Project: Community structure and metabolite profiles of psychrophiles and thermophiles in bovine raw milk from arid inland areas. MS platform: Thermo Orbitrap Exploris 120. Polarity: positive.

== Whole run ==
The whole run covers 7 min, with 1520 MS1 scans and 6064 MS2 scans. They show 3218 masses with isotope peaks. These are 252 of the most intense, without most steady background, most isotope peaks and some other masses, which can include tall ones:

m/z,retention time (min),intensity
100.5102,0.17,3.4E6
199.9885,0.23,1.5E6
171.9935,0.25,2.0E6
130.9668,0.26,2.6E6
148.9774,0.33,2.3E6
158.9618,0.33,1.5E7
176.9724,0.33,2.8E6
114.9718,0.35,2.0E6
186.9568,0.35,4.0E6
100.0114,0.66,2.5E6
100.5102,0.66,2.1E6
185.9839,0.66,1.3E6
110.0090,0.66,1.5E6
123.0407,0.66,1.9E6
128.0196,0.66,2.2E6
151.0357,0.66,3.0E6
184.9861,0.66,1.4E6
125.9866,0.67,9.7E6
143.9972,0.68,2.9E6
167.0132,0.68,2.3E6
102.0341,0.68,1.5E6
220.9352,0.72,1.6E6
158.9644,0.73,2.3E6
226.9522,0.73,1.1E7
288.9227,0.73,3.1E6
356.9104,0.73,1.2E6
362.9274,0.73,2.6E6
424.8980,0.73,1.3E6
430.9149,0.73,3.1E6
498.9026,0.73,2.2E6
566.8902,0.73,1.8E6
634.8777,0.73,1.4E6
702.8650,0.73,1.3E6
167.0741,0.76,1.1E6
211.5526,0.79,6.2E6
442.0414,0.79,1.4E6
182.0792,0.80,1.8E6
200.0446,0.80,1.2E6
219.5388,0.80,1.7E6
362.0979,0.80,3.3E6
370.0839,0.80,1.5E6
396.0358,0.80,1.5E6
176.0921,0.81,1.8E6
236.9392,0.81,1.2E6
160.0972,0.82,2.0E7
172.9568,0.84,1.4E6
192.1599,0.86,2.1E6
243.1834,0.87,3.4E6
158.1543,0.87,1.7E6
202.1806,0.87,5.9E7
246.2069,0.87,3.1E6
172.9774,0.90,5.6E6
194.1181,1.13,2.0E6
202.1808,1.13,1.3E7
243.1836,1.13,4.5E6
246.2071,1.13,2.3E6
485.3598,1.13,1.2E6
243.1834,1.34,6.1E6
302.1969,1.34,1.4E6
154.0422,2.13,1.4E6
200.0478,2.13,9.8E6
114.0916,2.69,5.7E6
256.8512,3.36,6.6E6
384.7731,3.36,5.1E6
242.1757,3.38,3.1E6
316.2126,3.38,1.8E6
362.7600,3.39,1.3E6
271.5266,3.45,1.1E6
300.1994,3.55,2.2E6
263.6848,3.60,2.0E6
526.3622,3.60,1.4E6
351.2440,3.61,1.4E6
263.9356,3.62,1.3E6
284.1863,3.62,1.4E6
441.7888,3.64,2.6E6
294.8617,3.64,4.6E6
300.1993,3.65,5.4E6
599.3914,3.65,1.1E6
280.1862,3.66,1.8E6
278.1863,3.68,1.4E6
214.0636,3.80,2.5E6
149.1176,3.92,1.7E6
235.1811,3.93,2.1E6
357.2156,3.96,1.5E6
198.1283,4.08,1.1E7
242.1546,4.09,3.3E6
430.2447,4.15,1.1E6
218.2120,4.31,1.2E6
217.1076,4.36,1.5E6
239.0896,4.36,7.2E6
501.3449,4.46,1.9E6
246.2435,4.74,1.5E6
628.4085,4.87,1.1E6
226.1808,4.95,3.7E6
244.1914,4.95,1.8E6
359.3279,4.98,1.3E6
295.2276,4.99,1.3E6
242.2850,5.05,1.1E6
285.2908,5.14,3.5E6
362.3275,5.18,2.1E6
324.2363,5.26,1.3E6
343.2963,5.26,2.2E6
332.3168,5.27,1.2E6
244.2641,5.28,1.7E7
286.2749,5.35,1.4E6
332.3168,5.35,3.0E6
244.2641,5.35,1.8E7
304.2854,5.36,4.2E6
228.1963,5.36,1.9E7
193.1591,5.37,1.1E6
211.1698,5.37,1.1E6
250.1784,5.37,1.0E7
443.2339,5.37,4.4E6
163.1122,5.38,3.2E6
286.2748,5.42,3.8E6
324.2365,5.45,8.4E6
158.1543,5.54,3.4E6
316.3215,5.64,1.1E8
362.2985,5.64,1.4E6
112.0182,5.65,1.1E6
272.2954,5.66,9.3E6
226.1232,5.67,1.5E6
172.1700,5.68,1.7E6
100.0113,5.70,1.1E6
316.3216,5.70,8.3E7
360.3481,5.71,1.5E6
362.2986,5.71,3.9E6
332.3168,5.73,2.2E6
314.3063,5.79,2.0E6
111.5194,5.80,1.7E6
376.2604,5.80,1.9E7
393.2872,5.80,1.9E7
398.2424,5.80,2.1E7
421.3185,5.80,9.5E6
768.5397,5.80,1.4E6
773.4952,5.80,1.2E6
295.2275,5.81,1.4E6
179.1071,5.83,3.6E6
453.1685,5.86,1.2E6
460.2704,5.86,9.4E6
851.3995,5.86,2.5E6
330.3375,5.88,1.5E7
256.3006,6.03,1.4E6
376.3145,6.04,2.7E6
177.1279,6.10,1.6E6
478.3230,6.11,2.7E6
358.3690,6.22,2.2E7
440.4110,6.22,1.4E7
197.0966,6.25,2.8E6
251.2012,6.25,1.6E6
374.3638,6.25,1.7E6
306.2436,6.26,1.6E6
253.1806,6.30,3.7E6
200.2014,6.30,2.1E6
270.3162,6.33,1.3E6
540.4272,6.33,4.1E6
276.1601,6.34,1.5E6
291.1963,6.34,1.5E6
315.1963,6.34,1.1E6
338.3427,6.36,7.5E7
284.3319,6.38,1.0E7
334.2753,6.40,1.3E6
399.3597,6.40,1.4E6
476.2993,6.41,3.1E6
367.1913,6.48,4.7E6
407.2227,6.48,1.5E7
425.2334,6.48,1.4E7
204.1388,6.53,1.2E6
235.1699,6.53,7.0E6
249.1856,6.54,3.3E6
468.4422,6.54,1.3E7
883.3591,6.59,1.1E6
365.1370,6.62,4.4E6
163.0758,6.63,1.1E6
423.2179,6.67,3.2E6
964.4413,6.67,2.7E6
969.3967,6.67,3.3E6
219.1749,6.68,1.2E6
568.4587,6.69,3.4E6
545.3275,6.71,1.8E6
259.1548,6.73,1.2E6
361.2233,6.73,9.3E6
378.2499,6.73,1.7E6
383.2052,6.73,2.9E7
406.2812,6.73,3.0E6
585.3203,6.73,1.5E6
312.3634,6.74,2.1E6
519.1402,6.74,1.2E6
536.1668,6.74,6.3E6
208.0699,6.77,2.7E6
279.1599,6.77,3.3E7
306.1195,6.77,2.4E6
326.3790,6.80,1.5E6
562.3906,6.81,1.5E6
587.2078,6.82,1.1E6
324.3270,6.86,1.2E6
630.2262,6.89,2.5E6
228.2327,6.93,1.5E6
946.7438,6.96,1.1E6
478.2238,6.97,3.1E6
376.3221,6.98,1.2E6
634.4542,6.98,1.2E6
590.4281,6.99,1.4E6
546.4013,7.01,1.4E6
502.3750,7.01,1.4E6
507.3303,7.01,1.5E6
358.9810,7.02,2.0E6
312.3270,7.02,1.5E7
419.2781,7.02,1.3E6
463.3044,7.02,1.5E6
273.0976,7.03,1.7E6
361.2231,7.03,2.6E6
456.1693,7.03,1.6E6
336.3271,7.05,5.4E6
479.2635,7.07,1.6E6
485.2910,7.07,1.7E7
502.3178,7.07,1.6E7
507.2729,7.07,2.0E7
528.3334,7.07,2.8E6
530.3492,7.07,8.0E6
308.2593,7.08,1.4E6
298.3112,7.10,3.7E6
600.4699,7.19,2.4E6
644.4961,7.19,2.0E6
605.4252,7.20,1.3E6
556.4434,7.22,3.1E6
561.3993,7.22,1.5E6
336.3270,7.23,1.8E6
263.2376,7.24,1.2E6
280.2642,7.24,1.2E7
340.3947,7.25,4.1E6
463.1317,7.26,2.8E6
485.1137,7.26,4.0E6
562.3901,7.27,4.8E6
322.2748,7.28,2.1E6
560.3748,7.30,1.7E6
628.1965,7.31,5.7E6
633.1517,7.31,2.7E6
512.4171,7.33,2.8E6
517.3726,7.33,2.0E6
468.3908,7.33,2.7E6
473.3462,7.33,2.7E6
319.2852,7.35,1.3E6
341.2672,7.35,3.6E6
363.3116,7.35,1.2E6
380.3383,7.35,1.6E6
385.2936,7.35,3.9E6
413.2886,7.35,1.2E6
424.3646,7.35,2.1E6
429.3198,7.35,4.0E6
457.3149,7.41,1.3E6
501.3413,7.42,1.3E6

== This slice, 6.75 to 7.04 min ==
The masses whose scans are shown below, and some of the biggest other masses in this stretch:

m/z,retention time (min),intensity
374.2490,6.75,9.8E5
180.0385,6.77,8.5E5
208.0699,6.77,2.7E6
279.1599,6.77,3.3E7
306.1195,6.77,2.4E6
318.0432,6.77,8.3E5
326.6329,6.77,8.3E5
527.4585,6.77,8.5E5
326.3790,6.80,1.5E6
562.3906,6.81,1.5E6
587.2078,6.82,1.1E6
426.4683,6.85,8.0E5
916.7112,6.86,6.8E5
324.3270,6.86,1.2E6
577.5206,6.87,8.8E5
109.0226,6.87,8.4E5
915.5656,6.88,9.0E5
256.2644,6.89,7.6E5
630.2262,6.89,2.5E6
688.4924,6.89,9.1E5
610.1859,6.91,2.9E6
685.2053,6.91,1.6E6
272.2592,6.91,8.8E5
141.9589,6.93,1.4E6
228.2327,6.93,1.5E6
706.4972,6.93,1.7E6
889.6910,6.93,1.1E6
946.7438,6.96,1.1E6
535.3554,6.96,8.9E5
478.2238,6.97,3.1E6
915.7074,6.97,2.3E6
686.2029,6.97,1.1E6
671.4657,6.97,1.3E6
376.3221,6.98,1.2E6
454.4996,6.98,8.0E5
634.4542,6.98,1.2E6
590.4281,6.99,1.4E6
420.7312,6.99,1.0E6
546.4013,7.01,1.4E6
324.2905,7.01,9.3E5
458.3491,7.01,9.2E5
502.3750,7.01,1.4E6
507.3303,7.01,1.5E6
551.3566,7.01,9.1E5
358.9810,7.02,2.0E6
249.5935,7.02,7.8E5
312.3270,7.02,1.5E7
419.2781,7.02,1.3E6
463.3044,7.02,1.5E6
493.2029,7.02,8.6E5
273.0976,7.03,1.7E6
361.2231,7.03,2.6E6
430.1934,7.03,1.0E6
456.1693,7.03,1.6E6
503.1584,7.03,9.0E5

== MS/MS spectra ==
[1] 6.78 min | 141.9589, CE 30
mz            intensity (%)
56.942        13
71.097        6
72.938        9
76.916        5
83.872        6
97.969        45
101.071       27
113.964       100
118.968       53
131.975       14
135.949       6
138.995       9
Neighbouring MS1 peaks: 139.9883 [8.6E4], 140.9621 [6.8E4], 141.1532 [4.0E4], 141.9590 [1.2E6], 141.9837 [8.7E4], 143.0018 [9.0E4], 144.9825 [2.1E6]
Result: Likely inorganic or metal-containing ion. (p = 0.80)

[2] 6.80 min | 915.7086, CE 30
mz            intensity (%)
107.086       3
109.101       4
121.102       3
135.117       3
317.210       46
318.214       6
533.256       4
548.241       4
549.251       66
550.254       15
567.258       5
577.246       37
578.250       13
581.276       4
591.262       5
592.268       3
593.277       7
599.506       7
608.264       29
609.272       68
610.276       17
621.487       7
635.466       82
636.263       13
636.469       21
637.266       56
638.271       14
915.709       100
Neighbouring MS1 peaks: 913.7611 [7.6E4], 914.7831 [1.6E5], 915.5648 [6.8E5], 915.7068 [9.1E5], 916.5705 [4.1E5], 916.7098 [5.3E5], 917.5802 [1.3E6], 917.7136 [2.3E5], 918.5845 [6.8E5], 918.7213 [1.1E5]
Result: Tentative composition C57H96NaO7+.

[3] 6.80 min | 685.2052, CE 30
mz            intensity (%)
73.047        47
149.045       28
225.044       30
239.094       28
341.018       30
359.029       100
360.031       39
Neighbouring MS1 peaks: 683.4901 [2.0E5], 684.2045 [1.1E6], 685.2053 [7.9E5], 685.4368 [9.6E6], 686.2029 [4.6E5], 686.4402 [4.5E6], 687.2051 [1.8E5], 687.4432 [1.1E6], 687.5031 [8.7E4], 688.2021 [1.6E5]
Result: Likely siloxane background ion. (p = 0.95) The spectrum may be mixed.

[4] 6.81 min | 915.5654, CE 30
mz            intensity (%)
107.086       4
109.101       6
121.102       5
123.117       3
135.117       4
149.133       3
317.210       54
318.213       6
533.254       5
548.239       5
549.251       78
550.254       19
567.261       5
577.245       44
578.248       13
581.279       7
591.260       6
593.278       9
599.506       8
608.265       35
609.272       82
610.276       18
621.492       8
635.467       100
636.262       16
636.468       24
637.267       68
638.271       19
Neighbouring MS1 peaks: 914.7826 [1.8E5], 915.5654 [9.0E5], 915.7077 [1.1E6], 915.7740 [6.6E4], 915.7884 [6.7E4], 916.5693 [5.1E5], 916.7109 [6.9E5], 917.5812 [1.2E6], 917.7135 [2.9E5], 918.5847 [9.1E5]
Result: Small ions: 121.102 C9H13+, 109.101 C8H13+. The spectrum may be mixed.

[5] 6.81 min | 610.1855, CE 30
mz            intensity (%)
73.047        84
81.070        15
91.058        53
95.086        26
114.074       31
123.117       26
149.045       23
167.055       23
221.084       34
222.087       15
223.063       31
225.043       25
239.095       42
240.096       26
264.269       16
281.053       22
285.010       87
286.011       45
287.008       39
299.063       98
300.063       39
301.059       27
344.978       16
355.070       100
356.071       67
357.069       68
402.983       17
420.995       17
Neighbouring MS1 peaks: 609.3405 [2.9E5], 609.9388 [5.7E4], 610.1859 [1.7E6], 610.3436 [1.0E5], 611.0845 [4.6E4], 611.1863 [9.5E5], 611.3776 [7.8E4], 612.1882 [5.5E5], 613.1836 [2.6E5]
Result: Small ions: 149.045 C5H9O5+, 123.117 C9H15+, 95.086 C7H11+, 81.070 C6H9+.

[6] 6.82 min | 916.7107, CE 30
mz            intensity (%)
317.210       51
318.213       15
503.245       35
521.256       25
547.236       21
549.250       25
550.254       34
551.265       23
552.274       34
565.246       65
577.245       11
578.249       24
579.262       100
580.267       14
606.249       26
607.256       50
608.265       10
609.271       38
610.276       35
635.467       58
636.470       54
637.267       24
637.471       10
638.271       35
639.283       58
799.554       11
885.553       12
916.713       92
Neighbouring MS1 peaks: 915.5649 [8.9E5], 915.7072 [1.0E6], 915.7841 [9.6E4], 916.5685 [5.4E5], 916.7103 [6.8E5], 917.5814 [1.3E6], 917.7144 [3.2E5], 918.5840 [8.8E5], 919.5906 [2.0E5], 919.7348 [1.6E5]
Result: Tentative composition C57H96NaO7+. What was isolated is the M+1 isotope of that ion.

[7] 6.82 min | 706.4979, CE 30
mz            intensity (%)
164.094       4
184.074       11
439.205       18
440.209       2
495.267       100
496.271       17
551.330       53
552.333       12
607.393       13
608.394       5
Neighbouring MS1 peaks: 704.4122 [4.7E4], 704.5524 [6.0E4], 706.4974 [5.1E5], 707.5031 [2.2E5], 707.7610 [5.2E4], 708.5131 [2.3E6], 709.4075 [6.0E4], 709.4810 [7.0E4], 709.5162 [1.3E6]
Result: Formula candidates: C44H69NO4P+, score 0.20.

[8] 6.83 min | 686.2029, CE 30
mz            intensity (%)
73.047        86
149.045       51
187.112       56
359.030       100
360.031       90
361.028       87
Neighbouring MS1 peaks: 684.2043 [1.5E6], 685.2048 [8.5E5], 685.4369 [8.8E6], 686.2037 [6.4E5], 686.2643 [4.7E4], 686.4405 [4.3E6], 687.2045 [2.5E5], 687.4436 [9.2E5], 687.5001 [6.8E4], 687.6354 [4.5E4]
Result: Likely siloxane background ion. (p = 0.95) The spectrum may be mixed.

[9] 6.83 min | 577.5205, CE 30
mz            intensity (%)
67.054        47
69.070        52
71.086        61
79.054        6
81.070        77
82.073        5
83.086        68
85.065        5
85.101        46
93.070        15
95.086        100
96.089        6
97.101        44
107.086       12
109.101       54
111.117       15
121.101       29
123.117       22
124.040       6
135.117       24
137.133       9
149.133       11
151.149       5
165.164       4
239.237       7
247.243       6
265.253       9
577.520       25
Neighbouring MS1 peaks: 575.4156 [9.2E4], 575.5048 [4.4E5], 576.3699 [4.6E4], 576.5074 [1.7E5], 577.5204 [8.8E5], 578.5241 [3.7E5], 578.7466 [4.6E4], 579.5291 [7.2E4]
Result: Composition C37H69O4+; not identified further. (p = 1.00).
Fragment ions:
  m/z 577.520 C37H69O4+ precursor
  m/z 265.253 C18H33O+
  m/z 247.243 C18H31+
  m/z 239.237 C16H31O+
  m/z 165.164 C12H21+
  m/z 151.149 C11H19+
  m/z 149.133 C11H17+
  m/z 137.133 C10H17+
  m/z 135.117 C10H15+
  m/z 123.117 C9H15+
  m/z 121.101 C9H13+
  m/z 111.117 C8H15+
  m/z 109.101 C8H13+
  m/z 107.086 C8H11+
  m/z 97.101 C7H13+
  m/z 95.086 C7H11+
  m/z 93.070 C7H9+
  m/z 85.101 C6H13+
  m/z 85.065 C5H9O+
  m/z 83.086 C6H11+
  m/z 81.070 C6H9+
  m/z 79.054 C6H7+
  m/z 71.086 C5H11+
  m/z 69.070 C5H9+
  m/z 67.054 C5H7+

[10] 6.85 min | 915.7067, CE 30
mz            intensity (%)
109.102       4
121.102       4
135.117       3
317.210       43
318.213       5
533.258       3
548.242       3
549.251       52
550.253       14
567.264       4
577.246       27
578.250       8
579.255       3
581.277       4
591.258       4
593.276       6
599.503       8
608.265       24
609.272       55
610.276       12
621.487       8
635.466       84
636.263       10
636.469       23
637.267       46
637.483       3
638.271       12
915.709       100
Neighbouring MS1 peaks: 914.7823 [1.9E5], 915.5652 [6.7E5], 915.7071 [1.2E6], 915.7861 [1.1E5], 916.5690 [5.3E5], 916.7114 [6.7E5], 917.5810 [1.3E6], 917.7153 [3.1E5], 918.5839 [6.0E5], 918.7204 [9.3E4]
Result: Tentative composition C57H96NaO7+.

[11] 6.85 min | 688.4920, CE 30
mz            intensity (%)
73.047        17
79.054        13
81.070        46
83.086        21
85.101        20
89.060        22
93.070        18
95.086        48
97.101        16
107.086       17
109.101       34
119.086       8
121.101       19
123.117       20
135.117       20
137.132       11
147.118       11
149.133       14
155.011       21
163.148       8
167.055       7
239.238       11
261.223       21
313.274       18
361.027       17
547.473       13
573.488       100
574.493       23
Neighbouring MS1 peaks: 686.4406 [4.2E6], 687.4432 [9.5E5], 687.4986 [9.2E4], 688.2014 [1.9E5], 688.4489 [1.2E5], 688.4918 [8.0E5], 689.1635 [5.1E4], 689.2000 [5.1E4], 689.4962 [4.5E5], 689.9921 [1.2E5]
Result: Composition C37H71NO8P+; not identified further. (p = 0.97). Class: Glycerophospholipids.
Fragment ions:
  m/z 547.473 C35H63O4+
  m/z 313.274 C19H37O3+
  m/z 261.223 C18H29O+
  m/z 239.238 C16H31O+
  m/z 163.148 C12H19+
  m/z 155.011 C3H8O5P+
  m/z 149.133 C11H17+
  m/z 147.118 C11H15+
  m/z 137.132 C10H17+
  m/z 135.117 C10H15+
  m/z 123.117 C9H15+
  m/z 121.101 C9H13+
  m/z 119.086 C9H11+
  m/z 109.101 C8H13+
  m/z 107.086 C8H11+
  m/z 97.101 C7H13+
  m/z 95.086 C7H11+
  m/z 93.070 C7H9+
  m/z 85.101 C6H13+
  m/z 83.086 C6H11+
  m/z 81.070 C6H9+
  m/z 79.054 C6H7+

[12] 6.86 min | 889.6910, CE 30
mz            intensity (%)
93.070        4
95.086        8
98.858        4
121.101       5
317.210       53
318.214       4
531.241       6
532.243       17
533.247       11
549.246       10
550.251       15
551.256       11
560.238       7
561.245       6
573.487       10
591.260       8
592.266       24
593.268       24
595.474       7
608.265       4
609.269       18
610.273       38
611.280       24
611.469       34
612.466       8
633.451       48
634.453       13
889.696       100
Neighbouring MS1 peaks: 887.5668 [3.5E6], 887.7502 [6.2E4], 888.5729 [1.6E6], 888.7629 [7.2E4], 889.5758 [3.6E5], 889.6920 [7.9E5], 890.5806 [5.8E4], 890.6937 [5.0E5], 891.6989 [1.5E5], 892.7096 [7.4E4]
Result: Tentative composition C55H94NaO7+.

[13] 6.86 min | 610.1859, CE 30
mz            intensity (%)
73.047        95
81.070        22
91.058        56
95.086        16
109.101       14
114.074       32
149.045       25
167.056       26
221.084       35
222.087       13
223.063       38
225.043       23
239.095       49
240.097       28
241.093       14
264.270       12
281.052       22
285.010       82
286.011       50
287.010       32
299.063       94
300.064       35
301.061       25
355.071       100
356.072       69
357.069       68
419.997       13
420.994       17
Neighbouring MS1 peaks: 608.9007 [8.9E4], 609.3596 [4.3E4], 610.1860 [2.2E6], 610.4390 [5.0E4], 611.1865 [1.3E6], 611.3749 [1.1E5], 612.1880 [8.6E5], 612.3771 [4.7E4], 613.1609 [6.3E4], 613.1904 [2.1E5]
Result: Small ions: 149.045 C5H9O5+, 109.101 C8H13+, 95.086 C7H11+, 81.070 C6H9+.

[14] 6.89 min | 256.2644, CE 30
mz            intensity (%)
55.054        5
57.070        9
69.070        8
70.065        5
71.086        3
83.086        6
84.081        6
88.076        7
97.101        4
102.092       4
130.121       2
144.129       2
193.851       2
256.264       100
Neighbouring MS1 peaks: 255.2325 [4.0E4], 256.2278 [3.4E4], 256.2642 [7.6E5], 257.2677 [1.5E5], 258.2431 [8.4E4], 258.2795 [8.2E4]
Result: Composition C16H34NO+; not identified further. A better scan would help confirm this. (p = 0.98).
Fragment ions:
  m/z 256.264 C16H34NO+ precursor
  m/z 102.092 C5H12NO+
  m/z 97.101 C7H13+
  m/z 88.076 C4H10NO+
  m/z 84.081 C5H10N+
  m/z 83.086 C6H11+
  m/z 71.086 C5H11+
  m/z 70.065 C4H8N+
  m/z 69.070 C5H9+
  m/z 57.070 C4H9+
  m/z 55.054 C4H7+

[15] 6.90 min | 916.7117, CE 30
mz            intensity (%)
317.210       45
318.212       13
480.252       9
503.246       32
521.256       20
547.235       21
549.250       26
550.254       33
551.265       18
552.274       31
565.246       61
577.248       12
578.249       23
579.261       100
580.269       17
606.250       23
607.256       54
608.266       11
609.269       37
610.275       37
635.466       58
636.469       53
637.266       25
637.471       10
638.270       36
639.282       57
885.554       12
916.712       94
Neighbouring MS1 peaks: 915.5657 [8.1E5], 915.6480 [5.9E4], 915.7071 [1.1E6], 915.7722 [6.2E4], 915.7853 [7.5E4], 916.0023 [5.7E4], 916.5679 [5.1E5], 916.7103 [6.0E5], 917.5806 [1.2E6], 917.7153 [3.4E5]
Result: Tentative composition C57H96NaO7+. What was isolated is the M+1 isotope of that ion.

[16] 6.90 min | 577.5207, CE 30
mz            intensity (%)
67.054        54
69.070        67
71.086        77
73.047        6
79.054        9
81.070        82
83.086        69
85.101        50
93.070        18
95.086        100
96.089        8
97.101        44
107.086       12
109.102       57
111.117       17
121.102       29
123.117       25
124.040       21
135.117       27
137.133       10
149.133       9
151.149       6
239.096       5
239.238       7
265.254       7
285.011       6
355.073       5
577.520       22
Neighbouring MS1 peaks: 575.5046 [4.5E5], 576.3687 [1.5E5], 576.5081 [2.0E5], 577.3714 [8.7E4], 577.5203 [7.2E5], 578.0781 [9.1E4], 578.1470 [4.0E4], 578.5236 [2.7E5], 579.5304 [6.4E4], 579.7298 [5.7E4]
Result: Composition C37H69O4+; not identified further. (p = 1.00).
Fragment ions:
  m/z 577.520 C37H69O4+ precursor
  m/z 265.254 C18H33O+
  m/z 239.238 C16H31O+
  m/z 151.149 C11H19+
  m/z 149.133 C11H17+
  m/z 137.133 C10H17+
  m/z 135.117 C10H15+
  m/z 123.117 C9H15+
  m/z 121.102 C9H13+
  m/z 111.117 C8H15+
  m/z 109.102 C8H13+
  m/z 107.086 C8H11+
  m/z 97.101 C7H13+
  m/z 95.086 C7H11+
  m/z 93.070 C7H9+
  m/z 85.101 C6H13+
  m/z 83.086 C6H11+
  m/z 81.070 C6H9+
  m/z 79.054 C6H7+
  m/z 71.086 C5H11+
  m/z 69.070 C5H9+
  m/z 67.054 C5H7+

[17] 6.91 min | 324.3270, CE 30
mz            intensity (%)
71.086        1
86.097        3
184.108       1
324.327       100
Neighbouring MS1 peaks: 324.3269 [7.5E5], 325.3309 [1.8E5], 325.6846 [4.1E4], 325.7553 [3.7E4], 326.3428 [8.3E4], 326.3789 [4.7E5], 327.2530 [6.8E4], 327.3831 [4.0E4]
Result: Composition C21H42NO+; not identified further. (p = 0.98).
Fragment ions:
  m/z 324.327 C21H42NO+ precursor
  m/z 86.097 C5H12N+
  m/z 71.086 C5H11+
Structure candidates for C21H41NO [M+H]+, most likely first:
  1-piperidin-1-ylhexadecan-1-one, CCCCCCCCCCCCCCCC(=O)N1CCCCC1 (0.45)
  not listed (0.55)

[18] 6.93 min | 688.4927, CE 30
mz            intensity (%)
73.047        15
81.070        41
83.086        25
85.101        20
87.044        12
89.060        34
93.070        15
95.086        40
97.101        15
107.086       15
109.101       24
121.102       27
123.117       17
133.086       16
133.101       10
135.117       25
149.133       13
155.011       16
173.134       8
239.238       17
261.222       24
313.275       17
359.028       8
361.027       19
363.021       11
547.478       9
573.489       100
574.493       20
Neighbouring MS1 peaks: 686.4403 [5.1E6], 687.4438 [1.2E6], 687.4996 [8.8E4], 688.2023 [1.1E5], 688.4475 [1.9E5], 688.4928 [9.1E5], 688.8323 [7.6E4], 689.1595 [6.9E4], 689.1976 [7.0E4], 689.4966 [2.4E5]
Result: Composition C37H71NO8P+; not identified further. (p = 0.97).
Fragment ions:
  m/z 313.275 C19H37O3+
  m/z 261.222 C18H29O+
  m/z 239.238 C16H31O+
  m/z 155.011 C3H8O5P+
  m/z 149.133 C11H17+
  m/z 135.117 C10H15+
  m/z 133.101 C10H13+
  m/z 123.117 C9H15+
  m/z 121.102 C9H13+
  m/z 109.101 C8H13+
  m/z 107.086 C8H11+
  m/z 97.101 C7H13+
  m/z 95.086 C7H11+
  m/z 93.070 C7H9+
  m/z 87.044 C4H7O2+
  m/z 85.101 C6H13+
  m/z 83.086 C6H11+
  m/z 81.070 C6H9+

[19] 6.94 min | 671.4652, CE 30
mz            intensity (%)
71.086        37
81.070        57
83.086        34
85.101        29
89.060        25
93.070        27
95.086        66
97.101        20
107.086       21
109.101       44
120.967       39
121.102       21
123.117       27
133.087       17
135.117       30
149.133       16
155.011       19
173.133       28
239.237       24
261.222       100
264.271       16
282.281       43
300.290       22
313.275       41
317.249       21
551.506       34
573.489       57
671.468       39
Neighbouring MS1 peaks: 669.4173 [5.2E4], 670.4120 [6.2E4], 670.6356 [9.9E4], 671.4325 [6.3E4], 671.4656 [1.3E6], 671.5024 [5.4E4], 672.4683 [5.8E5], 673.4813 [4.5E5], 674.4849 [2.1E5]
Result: Ion C37H68O8P+, likely [M+H]+ of C37H67O8P; structure open. (p = 0.98).
Fragment ions:
  m/z 671.468 C37H68O8P+ precursor
  m/z 573.489 C37H65O4+ (loss of H3PO4)
  m/z 551.506 C35H67O4+
  m/z 317.249 C21H33O2+
  m/z 313.275 C19H37O3+
  m/z 261.222 C18H29O+
  m/z 239.237 C16H31O+
  m/z 173.133 C13H17+
  m/z 155.011 C3H8O5P+
  m/z 149.133 C11H17+
  m/z 135.117 C10H15+
  m/z 123.117 C9H15+
  m/z 121.102 C9H13+
  m/z 109.101 C8H13+
  m/z 107.086 C8H11+
  m/z 97.101 C7H13+
  m/z 95.086 C7H11+
  m/z 93.070 C7H9+
  m/z 85.101 C6H13+
  m/z 83.086 C6H11+
  m/z 81.070 C6H9+
  m/z 71.086 C5H11+

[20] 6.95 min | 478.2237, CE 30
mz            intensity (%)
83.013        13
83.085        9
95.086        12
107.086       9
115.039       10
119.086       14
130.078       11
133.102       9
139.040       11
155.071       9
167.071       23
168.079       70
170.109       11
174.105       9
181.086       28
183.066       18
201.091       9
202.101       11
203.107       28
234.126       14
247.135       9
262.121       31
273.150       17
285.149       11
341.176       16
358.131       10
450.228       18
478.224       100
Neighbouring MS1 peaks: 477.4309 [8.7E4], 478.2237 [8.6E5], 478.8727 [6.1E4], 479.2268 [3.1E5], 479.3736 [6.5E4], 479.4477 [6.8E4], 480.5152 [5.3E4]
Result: Ion C28H32NO6+, likely [M+H]+ of C28H31NO6; structure open. (p = 0.90).
Fragment ions:
  m/z 478.224 C28H32NO6+ precursor
  m/z 450.228 C27H32NO5+ (loss of CO)
  m/z 341.176 C21H25O4+
  m/z 285.149 C18H21O3+
  m/z 273.150 C17H21O3+
  m/z 262.121 C15H18O4+•
  m/z 234.126 C14H18O3+•
  m/z 203.107 C13H15O2+
  m/z 201.091 C13H13O2+
  m/z 183.066 C9H11O4+
  m/z 181.086 C10H13O3+
  m/z 174.105 C12H14O+•
  m/z 170.109 C13H14+•
  m/z 168.079 C9H12O3+•
  m/z 167.071 C9H11O3+
  m/z 155.071 C8H11O3+
  m/z 139.040 C7H7O3+
  m/z 133.102 C10H13+
  m/z 130.078 C10H10+•
  m/z 119.086 C9H11+
  m/z 115.039 C5H7O3+
  m/z 107.086 C8H11+
  m/z 95.086 C7H11+
  m/z 83.085 C6H11+
  m/z 83.013 C4H3O2+
Structure candidates for C28H31NO6 [M+H]+, most likely first:
  Spectinabilin, COc1oc(C2CC(=CC(C)=CC(C)=CC(C)=Cc3ccc([N+](=O)[O-])cc3)CO2)c(C)c(=O)c1C (0.49)
  COc1oc(C2CC3(CO2)C2C(C)=CC(C)=CC2(C)C3c2ccc([N+](=O)[O-])cc2)c(C)c(=O)c1C (0.15)
  not listed (0.36)

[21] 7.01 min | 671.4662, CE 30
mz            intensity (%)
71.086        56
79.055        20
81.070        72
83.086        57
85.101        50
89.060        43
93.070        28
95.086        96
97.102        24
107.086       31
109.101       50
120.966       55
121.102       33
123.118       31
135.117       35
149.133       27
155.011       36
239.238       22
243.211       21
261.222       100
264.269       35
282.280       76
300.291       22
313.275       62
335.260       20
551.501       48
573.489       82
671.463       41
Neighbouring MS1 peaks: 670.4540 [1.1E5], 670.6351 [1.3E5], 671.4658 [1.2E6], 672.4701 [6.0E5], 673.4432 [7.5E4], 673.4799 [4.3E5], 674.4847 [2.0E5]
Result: Ion C37H68O8P+, likely [M+H]+ of C37H67O8P; structure open. (p = 0.98). Class: Glycerophospholipids.
Fragment ions:
  m/z 671.463 C37H68O8P+ precursor
  m/z 573.489 C37H65O4+ (loss of H3PO4)
  m/z 335.260 C21H35O3+
  m/z 313.275 C19H37O3+
  m/z 261.222 C18H29O+
  m/z 243.211 C18H27+
  m/z 239.238 C16H31O+
  m/z 155.011 C3H8O5P+
  m/z 149.133 C11H17+
  m/z 135.117 C10H15+
  m/z 123.118 C9H15+
  m/z 121.102 C9H13+
  m/z 109.101 C8H13+
  m/z 107.086 C8H11+
  m/z 97.102 C7H13+
  m/z 95.086 C7H11+
  m/z 93.070 C7H9+
  m/z 85.101 C6H13+
  m/z 83.086 C6H11+
  m/z 81.070 C6H9+
  m/z 79.055 C6H7+
  m/z 71.086 C5H11+

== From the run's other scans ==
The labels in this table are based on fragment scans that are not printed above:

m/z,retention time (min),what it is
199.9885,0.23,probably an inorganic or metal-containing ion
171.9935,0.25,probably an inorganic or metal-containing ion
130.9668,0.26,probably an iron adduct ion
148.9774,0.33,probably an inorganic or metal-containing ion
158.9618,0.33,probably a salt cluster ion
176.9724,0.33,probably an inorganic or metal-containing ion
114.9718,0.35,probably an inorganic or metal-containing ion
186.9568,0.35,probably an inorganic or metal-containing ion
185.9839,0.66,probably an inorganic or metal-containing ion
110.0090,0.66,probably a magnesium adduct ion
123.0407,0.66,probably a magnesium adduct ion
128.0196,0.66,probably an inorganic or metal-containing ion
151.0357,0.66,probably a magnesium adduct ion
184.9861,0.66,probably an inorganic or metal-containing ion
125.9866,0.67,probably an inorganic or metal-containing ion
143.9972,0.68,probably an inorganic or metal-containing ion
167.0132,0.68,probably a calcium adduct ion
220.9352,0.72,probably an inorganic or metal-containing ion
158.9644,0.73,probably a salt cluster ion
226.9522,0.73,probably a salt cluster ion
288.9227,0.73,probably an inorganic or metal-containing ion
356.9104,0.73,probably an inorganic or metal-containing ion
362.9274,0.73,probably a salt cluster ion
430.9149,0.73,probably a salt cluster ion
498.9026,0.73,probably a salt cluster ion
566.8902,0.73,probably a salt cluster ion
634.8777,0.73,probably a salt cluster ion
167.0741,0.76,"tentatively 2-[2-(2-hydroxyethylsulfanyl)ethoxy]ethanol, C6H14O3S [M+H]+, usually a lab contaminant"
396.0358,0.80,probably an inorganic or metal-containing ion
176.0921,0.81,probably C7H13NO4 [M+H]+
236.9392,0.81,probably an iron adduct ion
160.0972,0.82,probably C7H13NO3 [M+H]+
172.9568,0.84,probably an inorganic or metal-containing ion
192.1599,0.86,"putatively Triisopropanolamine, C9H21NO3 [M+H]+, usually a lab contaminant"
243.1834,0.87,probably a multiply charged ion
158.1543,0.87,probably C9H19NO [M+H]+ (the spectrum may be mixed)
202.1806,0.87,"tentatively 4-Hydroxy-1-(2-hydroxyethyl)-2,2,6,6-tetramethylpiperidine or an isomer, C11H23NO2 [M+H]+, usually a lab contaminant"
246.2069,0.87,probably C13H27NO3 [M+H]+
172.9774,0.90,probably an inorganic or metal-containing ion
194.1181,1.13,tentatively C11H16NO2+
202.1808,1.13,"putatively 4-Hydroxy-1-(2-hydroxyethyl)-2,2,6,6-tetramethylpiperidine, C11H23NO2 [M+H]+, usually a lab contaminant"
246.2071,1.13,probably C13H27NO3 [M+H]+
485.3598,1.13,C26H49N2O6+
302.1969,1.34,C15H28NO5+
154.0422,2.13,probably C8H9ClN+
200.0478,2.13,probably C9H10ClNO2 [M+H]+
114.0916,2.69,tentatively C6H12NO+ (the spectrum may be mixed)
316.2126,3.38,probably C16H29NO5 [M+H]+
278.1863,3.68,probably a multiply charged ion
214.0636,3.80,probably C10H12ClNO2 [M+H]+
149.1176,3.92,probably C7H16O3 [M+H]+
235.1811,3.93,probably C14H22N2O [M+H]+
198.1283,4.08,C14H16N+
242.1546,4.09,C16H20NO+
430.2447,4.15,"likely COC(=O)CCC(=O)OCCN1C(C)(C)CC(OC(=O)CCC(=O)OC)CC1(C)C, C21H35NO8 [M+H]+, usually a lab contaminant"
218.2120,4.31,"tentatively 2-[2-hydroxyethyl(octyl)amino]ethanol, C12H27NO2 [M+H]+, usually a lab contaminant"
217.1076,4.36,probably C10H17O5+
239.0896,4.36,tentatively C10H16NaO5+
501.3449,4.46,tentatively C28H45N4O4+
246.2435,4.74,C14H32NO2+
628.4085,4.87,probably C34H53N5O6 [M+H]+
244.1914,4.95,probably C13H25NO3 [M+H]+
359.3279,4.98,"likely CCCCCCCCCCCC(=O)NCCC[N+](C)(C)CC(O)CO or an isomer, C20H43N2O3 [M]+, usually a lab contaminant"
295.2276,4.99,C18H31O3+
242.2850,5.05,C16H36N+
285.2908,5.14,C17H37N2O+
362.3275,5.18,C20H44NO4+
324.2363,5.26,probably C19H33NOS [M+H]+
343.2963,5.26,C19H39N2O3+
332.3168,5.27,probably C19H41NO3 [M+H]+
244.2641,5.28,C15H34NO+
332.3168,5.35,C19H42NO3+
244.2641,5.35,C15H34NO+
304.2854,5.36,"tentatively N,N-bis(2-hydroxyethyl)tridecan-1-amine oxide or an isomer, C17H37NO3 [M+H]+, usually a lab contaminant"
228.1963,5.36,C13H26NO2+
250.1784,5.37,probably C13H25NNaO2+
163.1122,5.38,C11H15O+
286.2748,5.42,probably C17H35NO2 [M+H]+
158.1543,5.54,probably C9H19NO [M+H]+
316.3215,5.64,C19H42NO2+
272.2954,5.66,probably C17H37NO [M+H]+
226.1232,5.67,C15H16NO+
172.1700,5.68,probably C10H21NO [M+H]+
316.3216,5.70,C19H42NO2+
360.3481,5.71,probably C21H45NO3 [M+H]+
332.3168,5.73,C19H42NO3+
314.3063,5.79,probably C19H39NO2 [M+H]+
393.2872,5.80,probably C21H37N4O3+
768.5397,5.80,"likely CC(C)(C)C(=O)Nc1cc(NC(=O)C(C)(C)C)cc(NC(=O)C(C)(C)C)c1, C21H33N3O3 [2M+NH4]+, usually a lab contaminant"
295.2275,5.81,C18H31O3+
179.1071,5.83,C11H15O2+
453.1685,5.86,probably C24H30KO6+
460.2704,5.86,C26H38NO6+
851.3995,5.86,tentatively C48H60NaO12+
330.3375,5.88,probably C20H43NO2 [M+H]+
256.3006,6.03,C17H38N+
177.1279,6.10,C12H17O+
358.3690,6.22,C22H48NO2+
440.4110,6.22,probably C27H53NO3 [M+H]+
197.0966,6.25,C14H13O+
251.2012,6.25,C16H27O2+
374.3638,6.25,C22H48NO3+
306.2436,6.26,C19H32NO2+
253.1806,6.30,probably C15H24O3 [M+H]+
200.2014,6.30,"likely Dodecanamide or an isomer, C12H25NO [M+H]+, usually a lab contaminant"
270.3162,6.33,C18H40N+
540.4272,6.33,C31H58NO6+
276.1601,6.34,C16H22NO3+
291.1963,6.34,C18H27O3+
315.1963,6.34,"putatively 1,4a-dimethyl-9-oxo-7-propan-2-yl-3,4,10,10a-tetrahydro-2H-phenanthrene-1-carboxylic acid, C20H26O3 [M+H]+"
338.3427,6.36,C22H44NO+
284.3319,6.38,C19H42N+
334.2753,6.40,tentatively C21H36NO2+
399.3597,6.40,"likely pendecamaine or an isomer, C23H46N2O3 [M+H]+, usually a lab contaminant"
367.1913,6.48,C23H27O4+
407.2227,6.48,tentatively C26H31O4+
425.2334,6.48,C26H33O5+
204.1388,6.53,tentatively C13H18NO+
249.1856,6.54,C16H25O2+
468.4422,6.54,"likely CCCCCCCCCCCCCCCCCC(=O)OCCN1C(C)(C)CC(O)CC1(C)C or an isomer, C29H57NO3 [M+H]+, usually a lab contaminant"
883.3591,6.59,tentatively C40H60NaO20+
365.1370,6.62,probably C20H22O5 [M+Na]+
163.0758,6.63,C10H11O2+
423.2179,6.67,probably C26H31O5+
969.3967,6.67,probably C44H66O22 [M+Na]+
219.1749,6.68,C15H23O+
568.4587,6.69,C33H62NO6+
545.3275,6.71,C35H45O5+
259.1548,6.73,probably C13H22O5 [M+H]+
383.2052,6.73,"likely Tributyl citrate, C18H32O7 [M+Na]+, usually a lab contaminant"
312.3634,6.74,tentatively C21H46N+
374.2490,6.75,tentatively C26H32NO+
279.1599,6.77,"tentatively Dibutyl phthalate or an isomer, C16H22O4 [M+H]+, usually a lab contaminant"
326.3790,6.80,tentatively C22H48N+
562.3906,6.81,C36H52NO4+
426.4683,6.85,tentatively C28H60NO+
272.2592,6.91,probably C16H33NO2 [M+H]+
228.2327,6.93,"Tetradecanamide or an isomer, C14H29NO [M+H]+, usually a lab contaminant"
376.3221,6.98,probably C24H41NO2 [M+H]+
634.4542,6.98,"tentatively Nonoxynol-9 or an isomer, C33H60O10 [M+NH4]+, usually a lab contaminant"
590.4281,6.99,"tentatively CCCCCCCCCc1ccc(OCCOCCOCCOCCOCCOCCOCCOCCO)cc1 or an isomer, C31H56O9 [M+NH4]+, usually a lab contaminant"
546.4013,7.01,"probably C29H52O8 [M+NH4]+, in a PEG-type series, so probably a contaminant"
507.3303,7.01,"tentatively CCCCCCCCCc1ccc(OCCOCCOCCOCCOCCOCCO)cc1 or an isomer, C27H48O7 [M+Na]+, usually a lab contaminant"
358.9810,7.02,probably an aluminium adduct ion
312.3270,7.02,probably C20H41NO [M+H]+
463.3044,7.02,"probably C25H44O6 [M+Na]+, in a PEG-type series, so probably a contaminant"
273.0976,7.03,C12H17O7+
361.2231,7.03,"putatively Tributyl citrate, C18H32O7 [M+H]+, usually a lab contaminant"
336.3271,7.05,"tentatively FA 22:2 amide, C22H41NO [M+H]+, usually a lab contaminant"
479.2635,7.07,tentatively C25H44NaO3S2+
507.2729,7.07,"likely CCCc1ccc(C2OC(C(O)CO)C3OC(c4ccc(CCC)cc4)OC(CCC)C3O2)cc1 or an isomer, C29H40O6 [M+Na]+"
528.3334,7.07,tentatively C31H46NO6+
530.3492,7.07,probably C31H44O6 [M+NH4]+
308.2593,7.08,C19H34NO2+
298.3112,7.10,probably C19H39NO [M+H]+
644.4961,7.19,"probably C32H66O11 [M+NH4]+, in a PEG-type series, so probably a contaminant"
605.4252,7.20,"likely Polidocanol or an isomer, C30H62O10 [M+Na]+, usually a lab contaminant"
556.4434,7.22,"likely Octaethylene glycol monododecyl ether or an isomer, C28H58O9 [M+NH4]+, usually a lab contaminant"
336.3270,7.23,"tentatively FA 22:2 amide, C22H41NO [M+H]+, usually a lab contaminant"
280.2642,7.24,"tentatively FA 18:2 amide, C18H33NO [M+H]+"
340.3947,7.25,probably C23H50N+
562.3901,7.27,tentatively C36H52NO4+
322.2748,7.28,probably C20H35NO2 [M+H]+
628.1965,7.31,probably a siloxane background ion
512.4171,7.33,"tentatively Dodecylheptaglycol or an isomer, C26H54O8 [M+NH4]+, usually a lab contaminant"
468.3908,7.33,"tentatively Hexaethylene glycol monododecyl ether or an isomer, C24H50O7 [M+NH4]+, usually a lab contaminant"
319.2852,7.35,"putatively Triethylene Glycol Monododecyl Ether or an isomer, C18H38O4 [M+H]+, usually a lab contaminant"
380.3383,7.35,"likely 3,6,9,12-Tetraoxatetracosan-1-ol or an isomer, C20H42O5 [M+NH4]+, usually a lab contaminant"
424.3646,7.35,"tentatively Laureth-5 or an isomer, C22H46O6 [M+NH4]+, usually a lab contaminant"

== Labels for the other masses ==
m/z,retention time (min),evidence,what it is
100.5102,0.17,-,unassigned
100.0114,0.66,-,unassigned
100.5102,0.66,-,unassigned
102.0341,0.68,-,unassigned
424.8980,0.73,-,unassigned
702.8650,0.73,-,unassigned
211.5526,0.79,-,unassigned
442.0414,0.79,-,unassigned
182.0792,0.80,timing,probably [M+Na]+ of the molecule that gives 160.0972 (C7H13NO3)
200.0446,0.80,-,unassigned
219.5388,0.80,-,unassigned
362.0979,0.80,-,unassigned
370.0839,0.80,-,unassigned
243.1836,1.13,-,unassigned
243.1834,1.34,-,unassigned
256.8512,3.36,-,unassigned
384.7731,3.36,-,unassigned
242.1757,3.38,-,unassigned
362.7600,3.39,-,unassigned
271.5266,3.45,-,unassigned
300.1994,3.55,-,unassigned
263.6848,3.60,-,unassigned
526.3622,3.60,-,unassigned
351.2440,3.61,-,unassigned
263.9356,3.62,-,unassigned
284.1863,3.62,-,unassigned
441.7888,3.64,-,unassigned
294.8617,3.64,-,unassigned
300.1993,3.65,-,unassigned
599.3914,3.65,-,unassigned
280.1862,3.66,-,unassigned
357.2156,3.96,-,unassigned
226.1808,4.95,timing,probably [M+H-H2O]+ of the molecule that gives 244.1914 (C13H25NO3)
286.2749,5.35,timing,"probably [M+H-H2O]+ of the molecule that gives 304.2854 (C17H37NO3), usually a lab contaminant"
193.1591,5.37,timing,probably [M+H-H2O]+ of the molecule that gives 228.1963 (C13H22O2)
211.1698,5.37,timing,probably [M+H]+ of the molecule that gives 228.1963 (C13H22O2)
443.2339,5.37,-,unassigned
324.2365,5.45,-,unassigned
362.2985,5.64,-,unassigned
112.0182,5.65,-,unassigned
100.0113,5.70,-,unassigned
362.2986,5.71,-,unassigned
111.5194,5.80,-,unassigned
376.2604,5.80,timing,"probably [M+H]+ of the molecule that gives 768.5397 (C21H33N3O3), usually a lab contaminant"
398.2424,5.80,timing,probably [M+Na]+ of the molecule that gives 393.2872 (C21H33N3O3)
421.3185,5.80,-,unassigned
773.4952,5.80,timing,"probably [2M+Na]+ of the molecule that gives 768.5397 (C21H33N3O3), usually a lab contaminant"
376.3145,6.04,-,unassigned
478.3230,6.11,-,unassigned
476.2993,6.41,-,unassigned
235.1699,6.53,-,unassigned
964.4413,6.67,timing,probably [M+NH4]+ of the molecule that gives 969.3967 (C44H66O22)
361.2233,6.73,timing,"probably [M+H]+ of the molecule that gives 383.2052 (likely Tributyl citrate), usually a lab contaminant"
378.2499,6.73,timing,"probably [M+NH4]+ of the molecule that gives 383.2052 (likely Tributyl citrate), usually a lab contaminant"
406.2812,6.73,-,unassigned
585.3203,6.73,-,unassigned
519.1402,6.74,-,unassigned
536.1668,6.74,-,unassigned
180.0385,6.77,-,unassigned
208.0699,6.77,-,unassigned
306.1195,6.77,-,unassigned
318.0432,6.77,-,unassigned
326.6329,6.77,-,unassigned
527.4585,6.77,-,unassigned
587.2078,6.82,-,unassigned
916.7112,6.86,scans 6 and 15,perhaps an isotope peak of C57H96NaO7+
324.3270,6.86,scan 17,C21H42NO+
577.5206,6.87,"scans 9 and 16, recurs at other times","C37H69O4+ (perhaps background, or a peak's tail)"
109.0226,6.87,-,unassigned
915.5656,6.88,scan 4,unassigned
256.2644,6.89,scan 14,probably C16H34NO+
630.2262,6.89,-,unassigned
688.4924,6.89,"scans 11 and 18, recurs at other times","C37H71NO8P+ (perhaps background, or a peak's tail)"
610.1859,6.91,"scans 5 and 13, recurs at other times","unassigned (perhaps background, or a peak's tail)"
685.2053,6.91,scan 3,probably a siloxane background ion
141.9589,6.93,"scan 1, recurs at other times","probably an inorganic or metal-containing ion (perhaps background, or a peak's tail)"
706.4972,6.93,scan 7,unassigned
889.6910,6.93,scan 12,tentatively C55H94NaO7+
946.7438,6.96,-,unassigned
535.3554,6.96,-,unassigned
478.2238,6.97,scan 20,probably C28H31NO6 [M+H]+
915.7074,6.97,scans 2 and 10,tentatively C57H96NaO7+
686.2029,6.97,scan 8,probably a siloxane background ion
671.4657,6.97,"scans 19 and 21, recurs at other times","probably C37H67O8P [M+H]+ (perhaps background, or a peak's tail)"
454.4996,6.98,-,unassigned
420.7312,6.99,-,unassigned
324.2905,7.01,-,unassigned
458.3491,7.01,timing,"probably [M+NH4]+ of the molecule that gives 463.3044 (C25H44O6), in a PEG-type series, so probably a contaminant"
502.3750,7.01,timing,"probably [M+NH4]+ of the molecule that gives 507.3303 (tentatively CCCCCCCCCc1ccc(OCCOCCOCCOCCOCCOCCO)cc1 or an isomer), usually a lab contaminant"
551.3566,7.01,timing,"probably [M+Na]+ of the molecule that gives 546.4013 (C29H52O8), in a PEG-type series, so probably a contaminant"
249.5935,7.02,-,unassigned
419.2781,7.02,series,"probably an ethoxylated polymer, in a series with steps of C2H4O"
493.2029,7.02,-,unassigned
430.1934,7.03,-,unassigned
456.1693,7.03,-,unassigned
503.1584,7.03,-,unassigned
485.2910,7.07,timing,probably [M+H]+ of the molecule that gives 507.2729 (C29H40O6)
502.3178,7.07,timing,probably [M+NH4]+ of the molecule that gives 507.2729 (C29H40O6)
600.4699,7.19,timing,"probably [M+NH4]+ of the molecule that gives 605.4252 (likely Polidocanol or an isomer), usually a lab contaminant"
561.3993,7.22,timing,"probably [M+Na]+ of the molecule that gives 556.4434 (likely Octaethylene glycol monododecyl ether or an isomer), usually a lab contaminant"
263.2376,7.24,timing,probably [M+H-NH3]+ of the molecule that gives 280.2642 (tentatively FA 18:2 amide)
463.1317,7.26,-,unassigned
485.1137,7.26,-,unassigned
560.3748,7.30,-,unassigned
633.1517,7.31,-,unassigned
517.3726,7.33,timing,"probably [M+Na]+ of the molecule that gives 512.4171 (tentatively Dodecylheptaglycol or an isomer), usually a lab contaminant"
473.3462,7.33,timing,"probably [M+Na]+ of the molecule that gives 468.3908 (tentatively Hexaethylene glycol monododecyl ether or an isomer), usually a lab contaminant"
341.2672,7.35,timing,"probably [M+Na]+ of the molecule that gives 319.2852 (putatively Triethylene Glycol Monododecyl Ether or an isomer), usually a lab contaminant"
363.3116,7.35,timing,"probably [M+H]+ of the molecule that gives 380.3383 (likely 3,6,9,12-Tetraoxatetracosan-1-ol or an isomer), usually a lab contaminant"
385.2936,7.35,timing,"probably [M+Na]+ of the molecule that gives 380.3383 (likely 3,6,9,12-Tetraoxatetracosan-1-ol or an isomer), usually a lab contaminant"
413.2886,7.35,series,"probably an ethoxylated polymer, in a series with steps of C2H4O"
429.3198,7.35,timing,"probably [M+Na]+ of the molecule that gives 424.3646 (tentatively Laureth-5 or an isomer), usually a lab contaminant"
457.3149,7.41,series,"probably an ethoxylated polymer, in a series with steps of C2H4O"
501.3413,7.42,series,"probably an ethoxylated polymer, in a series with steps of C2H4O"

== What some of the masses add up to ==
- At 0.82 min, 2 masses probably come from one molecule, C7H13NO3: 160.0972 [M+H]+ and 182.0792 [M+Na]+.
- At 4.95 min, 2 masses probably come from one molecule, C13H25NO3: 244.1914 [M+H]+ and 226.1808 [M+H-H2O]+.
- At 5.36 min, 2 masses probably come from one molecule, tentatively N,N-bis(2-hydroxyethyl)tridecan-1-amine oxide or an isomer (C17H37NO3), usually a lab contaminant: 304.2854 [M+H]+ and 286.2749 [M+H-H2O]+.
- At 5.36 min, 3 masses probably come from one molecule, C13H22O2: 228.1963 [M+NH4]+, 211.1698 [M+H]+ and 193.1591 [M+H-H2O]+.
- At 5.80 min, 3 masses probably come from one molecule, likely CC(C)(C)C(=O)Nc1cc(NC(=O)C(C)(C)C)cc(NC(=O)C(C)(C)C)c1 (C21H33N3O3), usually a lab contaminant: 768.5397 [2M+NH4]+, 376.2604 [M+H]+ and 773.4952 [2M+Na]+.
- At 5.80 min, 2 masses probably come from one molecule, C21H33N3O3: 393.2872 [M+NH4]+ and 398.2424 [M+Na]+.
- At 6.67 min, 2 masses probably come from one molecule, C44H66O22: 969.3967 [M+Na]+ and 964.4413 [M+NH4]+.
- At 6.73 min, 3 masses probably come from one molecule, likely Tributyl citrate (C18H32O7), usually a lab contaminant: 383.2052 [M+Na]+, 361.2233 [M+H]+ and 378.2499 [M+NH4]+.
- At 7.01 min, 2 masses probably come from one molecule, C29H52O8, in a PEG-type series, so probably a contaminant: 546.4013 [M+NH4]+ and 551.3566 [M+Na]+.
- At 7.01 min, 2 masses probably come from one molecule, tentatively CCCCCCCCCc1ccc(OCCOCCOCCOCCOCCOCCO)cc1 or an isomer (C27H48O7), usually a lab contaminant: 507.3303 [M+Na]+ and 502.3750 [M+NH4]+.
- At 7.02 min, 2 masses probably come from one molecule, C25H44O6, in a PEG-type series, so probably a contaminant: 463.3044 [M+Na]+ and 458.3491 [M+NH4]+.
- At 7.07 min, 3 masses probably come from one molecule, likely CCCc1ccc(C2OC(C(O)CO)C3OC(c4ccc(CCC)cc4)OC(CCC)C3O2)cc1 or an isomer (C29H40O6): 507.2729 [M+Na]+, 485.2910 [M+H]+ and 502.3178 [M+NH4]+.
- At 7.20 min, 2 masses probably come from one molecule, likely Polidocanol or an isomer (C30H62O10), usually a lab contaminant: 605.4252 [M+Na]+ and 600.4699 [M+NH4]+.
- At 7.22 min, 2 masses probably come from one molecule, likely Octaethylene glycol monododecyl ether or an isomer (C28H58O9), usually a lab contaminant: 556.4434 [M+NH4]+ and 561.3993 [M+Na]+.
- At 7.24 min, 2 masses probably come from one molecule, tentatively FA 18:2 amide (C18H33NO): 280.2642 [M+H]+ and 263.2376 [M+H-NH3]+.
- At 7.33 min, 2 masses probably come from one molecule, tentatively Dodecylheptaglycol or an isomer (C26H54O8), usually a lab contaminant: 512.4171 [M+NH4]+ and 517.3726 [M+Na]+.
- At 7.33 min, 2 masses probably come from one molecule, tentatively Hexaethylene glycol monododecyl ether or an isomer (C24H50O7), usually a lab contaminant: 468.3908 [M+NH4]+ and 473.3462 [M+Na]+.
- At 7.35 min, 3 masses probably come from one molecule, likely 3,6,9,12-Tetraoxatetracosan-1-ol or an isomer (C20H42O5), usually a lab contaminant: 380.3383 [M+NH4]+, 363.3116 [M+H]+ and 385.2936 [M+Na]+.
- At 7.35 min, 2 masses probably come from one molecule, putatively Triethylene Glycol Monododecyl Ether or an isomer (C18H38O4), usually a lab contaminant: 319.2852 [M+H]+ and 341.2672 [M+Na]+.
- At 7.35 min, 2 masses probably come from one molecule, tentatively Laureth-5 or an isomer (C22H46O6), usually a lab contaminant: 424.3646 [M+NH4]+ and 429.3198 [M+Na]+.